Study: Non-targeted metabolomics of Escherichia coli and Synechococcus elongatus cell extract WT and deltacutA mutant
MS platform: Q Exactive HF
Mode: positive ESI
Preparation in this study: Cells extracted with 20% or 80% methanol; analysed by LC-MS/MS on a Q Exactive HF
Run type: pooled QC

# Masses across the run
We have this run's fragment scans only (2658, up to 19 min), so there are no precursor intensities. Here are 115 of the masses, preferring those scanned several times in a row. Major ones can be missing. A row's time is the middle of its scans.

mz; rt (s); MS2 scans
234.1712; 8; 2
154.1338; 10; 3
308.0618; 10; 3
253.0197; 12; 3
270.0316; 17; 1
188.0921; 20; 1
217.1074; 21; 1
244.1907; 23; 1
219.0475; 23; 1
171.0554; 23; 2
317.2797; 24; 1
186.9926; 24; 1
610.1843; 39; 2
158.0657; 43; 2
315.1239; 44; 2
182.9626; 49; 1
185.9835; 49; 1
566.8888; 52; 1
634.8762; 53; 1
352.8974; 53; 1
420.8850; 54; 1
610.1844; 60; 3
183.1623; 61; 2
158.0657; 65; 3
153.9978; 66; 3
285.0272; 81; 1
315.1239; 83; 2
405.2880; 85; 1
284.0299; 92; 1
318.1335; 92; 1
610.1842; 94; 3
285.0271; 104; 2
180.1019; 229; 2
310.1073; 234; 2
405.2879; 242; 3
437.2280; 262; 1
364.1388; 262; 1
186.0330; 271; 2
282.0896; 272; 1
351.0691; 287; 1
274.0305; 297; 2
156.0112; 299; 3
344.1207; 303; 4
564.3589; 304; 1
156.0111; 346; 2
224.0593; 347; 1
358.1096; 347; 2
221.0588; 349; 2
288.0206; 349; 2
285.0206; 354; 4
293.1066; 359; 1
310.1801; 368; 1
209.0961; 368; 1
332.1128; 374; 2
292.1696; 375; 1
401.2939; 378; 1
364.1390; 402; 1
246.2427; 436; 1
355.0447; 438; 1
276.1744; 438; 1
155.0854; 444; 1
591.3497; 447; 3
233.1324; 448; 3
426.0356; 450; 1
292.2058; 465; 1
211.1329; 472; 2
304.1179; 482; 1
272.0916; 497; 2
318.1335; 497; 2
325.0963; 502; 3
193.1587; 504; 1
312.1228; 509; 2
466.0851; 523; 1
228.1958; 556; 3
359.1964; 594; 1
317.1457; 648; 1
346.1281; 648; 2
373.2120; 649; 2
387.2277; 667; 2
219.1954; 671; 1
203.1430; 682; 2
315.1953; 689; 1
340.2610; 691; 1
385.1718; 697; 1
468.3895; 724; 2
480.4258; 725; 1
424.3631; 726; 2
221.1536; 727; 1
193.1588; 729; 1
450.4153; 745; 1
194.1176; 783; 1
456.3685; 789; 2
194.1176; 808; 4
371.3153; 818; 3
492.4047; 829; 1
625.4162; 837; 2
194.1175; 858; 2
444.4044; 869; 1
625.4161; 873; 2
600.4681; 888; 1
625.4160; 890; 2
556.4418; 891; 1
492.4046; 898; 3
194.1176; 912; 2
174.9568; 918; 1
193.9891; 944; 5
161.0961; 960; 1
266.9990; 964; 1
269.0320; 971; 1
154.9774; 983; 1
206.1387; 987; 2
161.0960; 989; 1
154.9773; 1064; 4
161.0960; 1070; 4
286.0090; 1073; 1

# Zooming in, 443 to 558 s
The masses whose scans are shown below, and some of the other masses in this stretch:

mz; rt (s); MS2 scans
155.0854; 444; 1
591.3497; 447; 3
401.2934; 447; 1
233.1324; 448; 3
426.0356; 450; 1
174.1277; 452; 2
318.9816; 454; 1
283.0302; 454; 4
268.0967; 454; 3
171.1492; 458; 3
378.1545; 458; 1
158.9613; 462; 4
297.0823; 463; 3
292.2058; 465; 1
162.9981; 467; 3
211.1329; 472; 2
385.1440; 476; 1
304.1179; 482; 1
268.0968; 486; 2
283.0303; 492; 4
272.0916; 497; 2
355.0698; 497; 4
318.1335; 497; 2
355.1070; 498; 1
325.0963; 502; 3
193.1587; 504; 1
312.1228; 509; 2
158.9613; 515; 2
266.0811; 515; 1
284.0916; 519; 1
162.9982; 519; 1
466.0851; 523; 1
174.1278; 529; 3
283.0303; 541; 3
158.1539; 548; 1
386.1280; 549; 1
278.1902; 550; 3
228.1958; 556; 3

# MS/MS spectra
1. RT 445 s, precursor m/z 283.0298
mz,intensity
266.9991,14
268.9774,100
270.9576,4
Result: Reads as inorganic or metal-containing ion.

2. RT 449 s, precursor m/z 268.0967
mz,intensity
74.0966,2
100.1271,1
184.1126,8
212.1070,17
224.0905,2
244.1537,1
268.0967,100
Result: Best ion formula, uncertain: C16H14NO3+.
Peaks: 184.1126 C13H14N+ (loss of C3O3); 212.1070 C14H14NO+ (loss of C2O2); 268.0967 C16H14NO3+ (precursor)

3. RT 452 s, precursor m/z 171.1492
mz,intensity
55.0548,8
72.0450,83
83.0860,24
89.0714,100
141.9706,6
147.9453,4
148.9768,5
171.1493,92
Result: Likely formula C9H18N2O ([M+H]+, ion C9H19N2O+).
Peaks: 55.0548 C4H7+ (loss of C5H12N2O); 72.0450 C3H6NO+ (loss of C6H13N); 83.0860 C6H11+ (loss of C3H8N2O); 89.0714 C3H9N2O+ (loss of C6H10); 171.1493 C9H19N2O+ (precursor)
Structure candidates for C9H18N2O [M+H]+, most likely first: 3-Cyclohexyl-1,1-dimethylurea, CN(C)C(=O)NC1CCCCC1 (0.28); not listed (0.72)

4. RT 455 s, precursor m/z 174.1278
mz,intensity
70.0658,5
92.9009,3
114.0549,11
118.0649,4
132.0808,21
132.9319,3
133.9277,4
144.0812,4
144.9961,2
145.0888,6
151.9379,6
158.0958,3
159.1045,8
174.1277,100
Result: [M+H]+ of C12H15N, probably 2,2,4-Trimethyl-1,2-dihydroquinoline, CC1=CC(C)(C)Nc2ccccc21.
Peaks: 70.0658 C4H8N+ (loss of C8H8); 118.0649 C8H8N+ (loss of C4H8); 132.0808 C9H10N+ (loss of C3H6); 144.0812 C10H10N+ (loss of C2H6); 145.0888 C10H11N+•; 158.0958 C11H12N+ (loss of CH4); 159.1045 C11H13N+•; 174.1277 C12H16N+ (precursor)
Structure candidates for C12H15N [M+H]+, most likely first: 2,2,4-Trimethyl-1,2-dihydroquinoline, CC1=CC(C)(C)Nc2ccccc21 (0.71); not listed (0.29)

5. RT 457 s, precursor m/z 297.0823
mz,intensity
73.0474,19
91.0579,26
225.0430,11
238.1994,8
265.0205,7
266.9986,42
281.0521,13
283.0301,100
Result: Probably not a sample metabolite as such: iron adduct ion, FeC10H25O4S+.

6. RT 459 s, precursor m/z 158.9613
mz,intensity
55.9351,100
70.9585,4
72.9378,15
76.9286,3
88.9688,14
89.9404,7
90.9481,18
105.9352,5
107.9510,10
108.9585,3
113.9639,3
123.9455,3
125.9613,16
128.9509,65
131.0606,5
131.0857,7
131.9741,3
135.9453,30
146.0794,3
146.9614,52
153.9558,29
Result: Reads as salt cluster ion.

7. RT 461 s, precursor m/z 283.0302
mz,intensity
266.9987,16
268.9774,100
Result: Reads as inorganic or metal-containing ion. This scan alone may not settle the call.

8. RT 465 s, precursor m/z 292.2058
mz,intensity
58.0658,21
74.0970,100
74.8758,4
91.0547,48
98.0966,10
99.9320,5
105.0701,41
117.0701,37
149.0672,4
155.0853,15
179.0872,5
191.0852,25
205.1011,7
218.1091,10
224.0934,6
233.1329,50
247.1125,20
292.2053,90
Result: Likely formula C21H25N ([M+H]+, ion C21H26N+). Likely class: Dibenzocycloheptenes.
Peaks: 58.0658 C3H8N+; 74.0970 C4H12N+; 91.0547 C7H7+; 98.0966 C6H12N+ (loss of C15H14); 105.0701 C8H9+ (loss of C13H17N); 117.0701 C9H9+ (loss of C12H17N); 155.0853 C12H11+ (loss of C9H15N); 191.0852 C15H11+ (loss of C6H15N); 205.1011 C16H13+ (loss of C5H13N); 233.1329 C18H17+ (loss of C3H9N); 292.2053 C21H26N+ (precursor)
Structure candidates for C21H25N [M+H]+, most likely first: CCN(C)CCC=C1c2ccccc2CCc2ccccc21 (0.21); CC(C)NCCC=C1c2ccccc2CCc2ccccc21 (0.16); not listed (0.63)

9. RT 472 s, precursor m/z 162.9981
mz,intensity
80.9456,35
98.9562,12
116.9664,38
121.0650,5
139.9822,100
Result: Reads as inorganic or metal-containing ion.

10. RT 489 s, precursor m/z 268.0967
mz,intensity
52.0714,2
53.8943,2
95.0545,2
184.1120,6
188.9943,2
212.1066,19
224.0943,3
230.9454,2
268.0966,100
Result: Best ion formula, uncertain: C16H14NO3+. Likely class: Coumarins and derivatives.
Peaks: 184.1120 C13H14N+ (loss of C3O3); 212.1066 C14H14NO+ (loss of C2O2); 268.0966 C16H14NO3+ (precursor)

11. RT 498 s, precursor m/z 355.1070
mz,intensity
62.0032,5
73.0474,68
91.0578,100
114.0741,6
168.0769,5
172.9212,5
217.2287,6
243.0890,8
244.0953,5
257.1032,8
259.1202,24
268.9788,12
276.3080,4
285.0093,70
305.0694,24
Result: Reads as siloxane background ion.

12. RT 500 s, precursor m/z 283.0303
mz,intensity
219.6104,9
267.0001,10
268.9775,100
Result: Probably not a sample metabolite as such: iron adduct ion, FeC8H19O5S+.

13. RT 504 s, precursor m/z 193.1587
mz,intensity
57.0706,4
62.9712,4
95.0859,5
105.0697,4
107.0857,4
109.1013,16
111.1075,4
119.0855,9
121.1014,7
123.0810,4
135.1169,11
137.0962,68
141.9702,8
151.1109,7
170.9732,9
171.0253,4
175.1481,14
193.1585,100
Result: Likely formula C13H20O ([M+H]+, ion C13H21O+).
Peaks: 57.0706 C4H9+ (loss of C9H12O); 95.0859 C7H11+ (loss of C6H10O); 105.0697 C8H9+ (loss of C5H12O); 107.0857 C8H11+ (loss of C5H10O); 109.1013 C8H13+ (loss of C5H8O); 119.0855 C9H11+ (loss of C4H10O); 121.1014 C9H13+ (loss of C4H8O); 123.0810 C8H11O+ (loss of C5H10); 135.1169 C10H15+ (loss of C3H6O); 137.0962 C9H13O+ (loss of C4H8); 175.1481 C13H19+ (loss of H2O); 193.1585 C13H21O+ (precursor)
Structure candidates for C13H20O [M+H]+, most likely first: Ionone, CC(=O)C=CC1C(C)=CCCC1(C)C (0.42); 3,5,5-trimethyl-6-(2-methylprop-1-enyl)cyclohex-3-en-1-one, CC(C)=CC1C(=O)CC(C)=CC1(C)C (0.04); not listed (0.54)

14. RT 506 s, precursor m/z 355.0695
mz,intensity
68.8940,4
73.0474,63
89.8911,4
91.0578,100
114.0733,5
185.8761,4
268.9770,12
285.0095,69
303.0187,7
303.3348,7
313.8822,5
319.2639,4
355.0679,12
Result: Reads as siloxane background ion.

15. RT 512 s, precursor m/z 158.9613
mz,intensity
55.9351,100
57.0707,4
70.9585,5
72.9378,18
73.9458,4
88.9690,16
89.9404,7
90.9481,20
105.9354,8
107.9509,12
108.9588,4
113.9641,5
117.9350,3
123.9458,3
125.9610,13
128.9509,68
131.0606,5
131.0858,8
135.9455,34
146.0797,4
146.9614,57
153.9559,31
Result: Reads as salt cluster ion.

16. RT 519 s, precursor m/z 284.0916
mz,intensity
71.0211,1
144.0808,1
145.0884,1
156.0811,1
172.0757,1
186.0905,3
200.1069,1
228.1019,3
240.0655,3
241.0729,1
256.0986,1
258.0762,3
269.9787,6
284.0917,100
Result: Composition C16H14NO4+; not identified further. Another ion of the same compound would help confirm this.
Peaks: 144.0808 C10H10N+ (loss of C6H4O4); 145.0884 C10H11N+•; 156.0811 C11H10N+ (loss of C5H4O4); 172.0757 C11H10NO+ (loss of C5H4O3); 200.1069 C13H14NO+ (loss of C3O3); 228.1019 C14H14NO2+ (loss of C2O2); 240.0655 C14H10NO3+ (loss of C2H4O); 241.0729 C14H11NO3+•; 258.0762 C14H12NO4+ (loss of C2H2); 284.0917 C16H14NO4+ (precursor)

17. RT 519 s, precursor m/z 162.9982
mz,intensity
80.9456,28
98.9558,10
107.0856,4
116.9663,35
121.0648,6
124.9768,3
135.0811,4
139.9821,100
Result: Reads as inorganic or metal-containing ion.

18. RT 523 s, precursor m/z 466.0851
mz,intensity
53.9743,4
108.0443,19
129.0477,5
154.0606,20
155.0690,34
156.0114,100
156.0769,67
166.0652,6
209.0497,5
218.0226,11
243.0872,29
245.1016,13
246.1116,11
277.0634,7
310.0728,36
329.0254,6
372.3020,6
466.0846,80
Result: [M+H]+ of C18H19N5O6S2; best candidate, uncertain: COc1cc(NS(=O)(=O)c2ccc(NS(=O)(=O)c3ccc(N)cc3)cc2)nc(OC)n1. Likely class: Benzene and substituted derivatives.
Peaks: 108.0443 C6H6NO+; 129.0477 C5H9N2S+; 154.0606 C6H8N3O2+; 155.0690 C6H9N3O2+•; 156.0114 C6H6NO2S+; 156.0769 C6H10N3O2+; 209.0497 C8H9N4OS+; 246.1116 C12H14N4O2+•; 310.0728 C12H14N4O4S+•; 466.0846 C18H20N5O6S2+ (precursor)
Structure candidates for C18H19N5O6S2 [M+H]+, most likely first: COc1cc(NS(=O)(=O)c2ccc(NS(=O)(=O)c3ccc(N)cc3)cc2)nc(OC)n1 (0.62); COc1ncnc(NS(=O)(=O)c2ccc(NS(=O)(=O)c3ccc(N)cc3)cc2)c1OC (0.08); not listed (0.30)

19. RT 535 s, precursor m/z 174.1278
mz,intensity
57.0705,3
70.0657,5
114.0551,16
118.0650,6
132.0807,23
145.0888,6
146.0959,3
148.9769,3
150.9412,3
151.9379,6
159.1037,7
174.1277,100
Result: [M+H]+ of C12H15N, probably 2,2,4-Trimethyl-1,2-dihydroquinoline, CC1=CC(C)(C)Nc2ccccc21.
Peaks: 57.0705 C4H9+ (loss of C8H7N); 70.0657 C4H8N+ (loss of C8H8); 118.0650 C8H8N+ (loss of C4H8); 132.0807 C9H10N+ (loss of C3H6); 145.0888 C10H11N+•; 146.0959 C10H12N+ (loss of C2H4); 159.1037 C11H13N+•; 174.1277 C12H16N+ (precursor)
Structure candidates for C12H15N [M+H]+, most likely first: 2,2,4-Trimethyl-1,2-dihydroquinoline, CC1=CC(C)(C)Nc2ccccc21 (0.72); not listed (0.28)

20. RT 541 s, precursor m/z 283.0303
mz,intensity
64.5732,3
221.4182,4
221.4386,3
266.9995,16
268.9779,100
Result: Reads as inorganic or metal-containing ion. This scan alone may not settle the call.

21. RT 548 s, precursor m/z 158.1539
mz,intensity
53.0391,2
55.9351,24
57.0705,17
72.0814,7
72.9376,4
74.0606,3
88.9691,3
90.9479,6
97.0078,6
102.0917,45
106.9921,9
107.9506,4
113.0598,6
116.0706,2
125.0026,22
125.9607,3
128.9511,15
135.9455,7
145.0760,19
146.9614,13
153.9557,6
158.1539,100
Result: Likely formula C9H19NO ([M+H]+, ion C9H20NO+).

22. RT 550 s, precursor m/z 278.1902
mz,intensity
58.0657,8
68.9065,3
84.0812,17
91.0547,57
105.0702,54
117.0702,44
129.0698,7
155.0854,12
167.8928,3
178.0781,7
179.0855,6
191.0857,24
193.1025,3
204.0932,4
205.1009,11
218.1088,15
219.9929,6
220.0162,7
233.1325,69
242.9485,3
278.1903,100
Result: Composition C20H24N+; not identified further. Likely class: Dibenzocycloheptenes.
Peaks: 58.0657 C3H8N+; 84.0812 C5H10N+ (loss of C15H14); 91.0547 C7H7+ (loss of C13H17N); 105.0702 C8H9+ (loss of C12H15N); 117.0702 C9H9+ (loss of C11H15N); 129.0698 C10H9+ (loss of C10H15N); 155.0854 C12H11+ (loss of C8H13N); 179.0855 C14H11+ (loss of C6H13N); 191.0857 C15H11+ (loss of C5H13N); 205.1009 C16H13+ (loss of C4H11N); 218.1088 C17H14+•; 233.1325 C18H17+ (loss of C2H7N); 278.1903 C20H24N+ (precursor)

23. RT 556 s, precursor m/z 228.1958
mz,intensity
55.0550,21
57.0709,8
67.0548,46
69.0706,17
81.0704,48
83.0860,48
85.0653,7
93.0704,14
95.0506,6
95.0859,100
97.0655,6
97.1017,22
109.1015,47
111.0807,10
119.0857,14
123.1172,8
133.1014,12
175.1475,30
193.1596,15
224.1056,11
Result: Composition C13H26NO2+; not identified further.
Peaks: 55.0550 C4H7+ (loss of C9H19NO2); 57.0709 C4H9+ (loss of C9H17NO2); 67.0548 C5H7+ (loss of C8H19NO2); 69.0706 C5H9+ (loss of C8H17NO2); 81.0704 C6H9+ (loss of C7H17NO2); 83.0860 C6H11+ (loss of C7H15NO2); 85.0653 C5H9O+ (loss of C8H17NO); 93.0704 C7H9+; 95.0859 C7H11+ (loss of C6H15NO2); 97.0655 C6H9O+ (loss of C7H17NO); 97.1017 C7H13+ (loss of C6H13NO2); 109.1015 C8H13+ (loss of C5H13NO2); 111.0807 C7H11O+ (loss of C6H15NO); 119.0857 C9H11+; 123.1172 C9H15+ (loss of C4H11NO2); 133.1014 C10H13+; 175.1475 C13H19+ (loss of 2 H2O + NH3); 193.1596 C13H21O+ (loss of H2O + NH3)

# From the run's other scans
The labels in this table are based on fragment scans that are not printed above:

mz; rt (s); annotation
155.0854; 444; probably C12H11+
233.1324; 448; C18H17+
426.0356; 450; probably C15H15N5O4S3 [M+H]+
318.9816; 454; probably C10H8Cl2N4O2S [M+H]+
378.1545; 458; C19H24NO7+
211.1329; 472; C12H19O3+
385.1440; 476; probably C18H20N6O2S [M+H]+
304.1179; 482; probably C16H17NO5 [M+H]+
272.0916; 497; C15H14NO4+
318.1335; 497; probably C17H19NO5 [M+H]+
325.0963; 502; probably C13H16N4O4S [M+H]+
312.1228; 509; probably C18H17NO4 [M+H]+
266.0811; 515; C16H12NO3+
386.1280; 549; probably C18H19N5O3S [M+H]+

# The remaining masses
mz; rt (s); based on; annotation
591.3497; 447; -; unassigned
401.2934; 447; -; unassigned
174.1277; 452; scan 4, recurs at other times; likely 2,2,4-Trimethyl-1,2-dihydroquinoline, C12H15N [M+H]+, usually a lab contaminant (perhaps background, or a peak's tail)
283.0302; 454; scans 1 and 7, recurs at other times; probably an inorganic or metal-containing ion (perhaps background, or a peak's tail)
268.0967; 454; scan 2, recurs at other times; tentatively C16H14NO3+ (perhaps background, or a peak's tail)
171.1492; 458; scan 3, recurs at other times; probably C9H18N2O [M+H]+ (perhaps background, or a peak's tail)
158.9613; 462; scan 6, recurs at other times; probably a salt cluster ion (perhaps background, or a peak's tail)
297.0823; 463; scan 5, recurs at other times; probably an iron adduct ion (perhaps background, or a peak's tail)
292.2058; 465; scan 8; probably C21H25N [M+H]+
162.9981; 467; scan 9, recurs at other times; probably an inorganic or metal-containing ion (perhaps background, or a peak's tail)
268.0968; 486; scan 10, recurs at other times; tentatively C16H14NO3+ (perhaps background, or a peak's tail)
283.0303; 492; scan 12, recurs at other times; probably an iron adduct ion (perhaps background, or a peak's tail)
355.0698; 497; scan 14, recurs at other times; probably a siloxane background ion (perhaps background, or a peak's tail)
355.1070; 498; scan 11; probably a siloxane background ion
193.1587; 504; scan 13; probably C13H20O [M+H]+
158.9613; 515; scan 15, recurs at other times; probably a salt cluster ion (perhaps background, or a peak's tail)
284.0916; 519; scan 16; probably C16H14NO4+
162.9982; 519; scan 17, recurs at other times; probably an inorganic or metal-containing ion (perhaps background, or a peak's tail)
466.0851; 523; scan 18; tentatively COc1cc(NS(=O)(=O)c2ccc(NS(=O)(=O)c3ccc(N)cc3)cc2)nc(OC)n1, C18H19N5O6S2 [M+H]+, often an added standard
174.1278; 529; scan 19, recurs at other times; likely 2,2,4-Trimethyl-1,2-dihydroquinoline, C12H15N [M+H]+, usually a lab contaminant (perhaps background, or a peak's tail)
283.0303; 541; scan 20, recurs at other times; probably an inorganic or metal-containing ion (perhaps background, or a peak's tail)
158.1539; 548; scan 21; probably C9H19NO [M+H]+
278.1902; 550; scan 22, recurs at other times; C20H24N+ (perhaps background, or a peak's tail)
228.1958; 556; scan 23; C13H26NO2+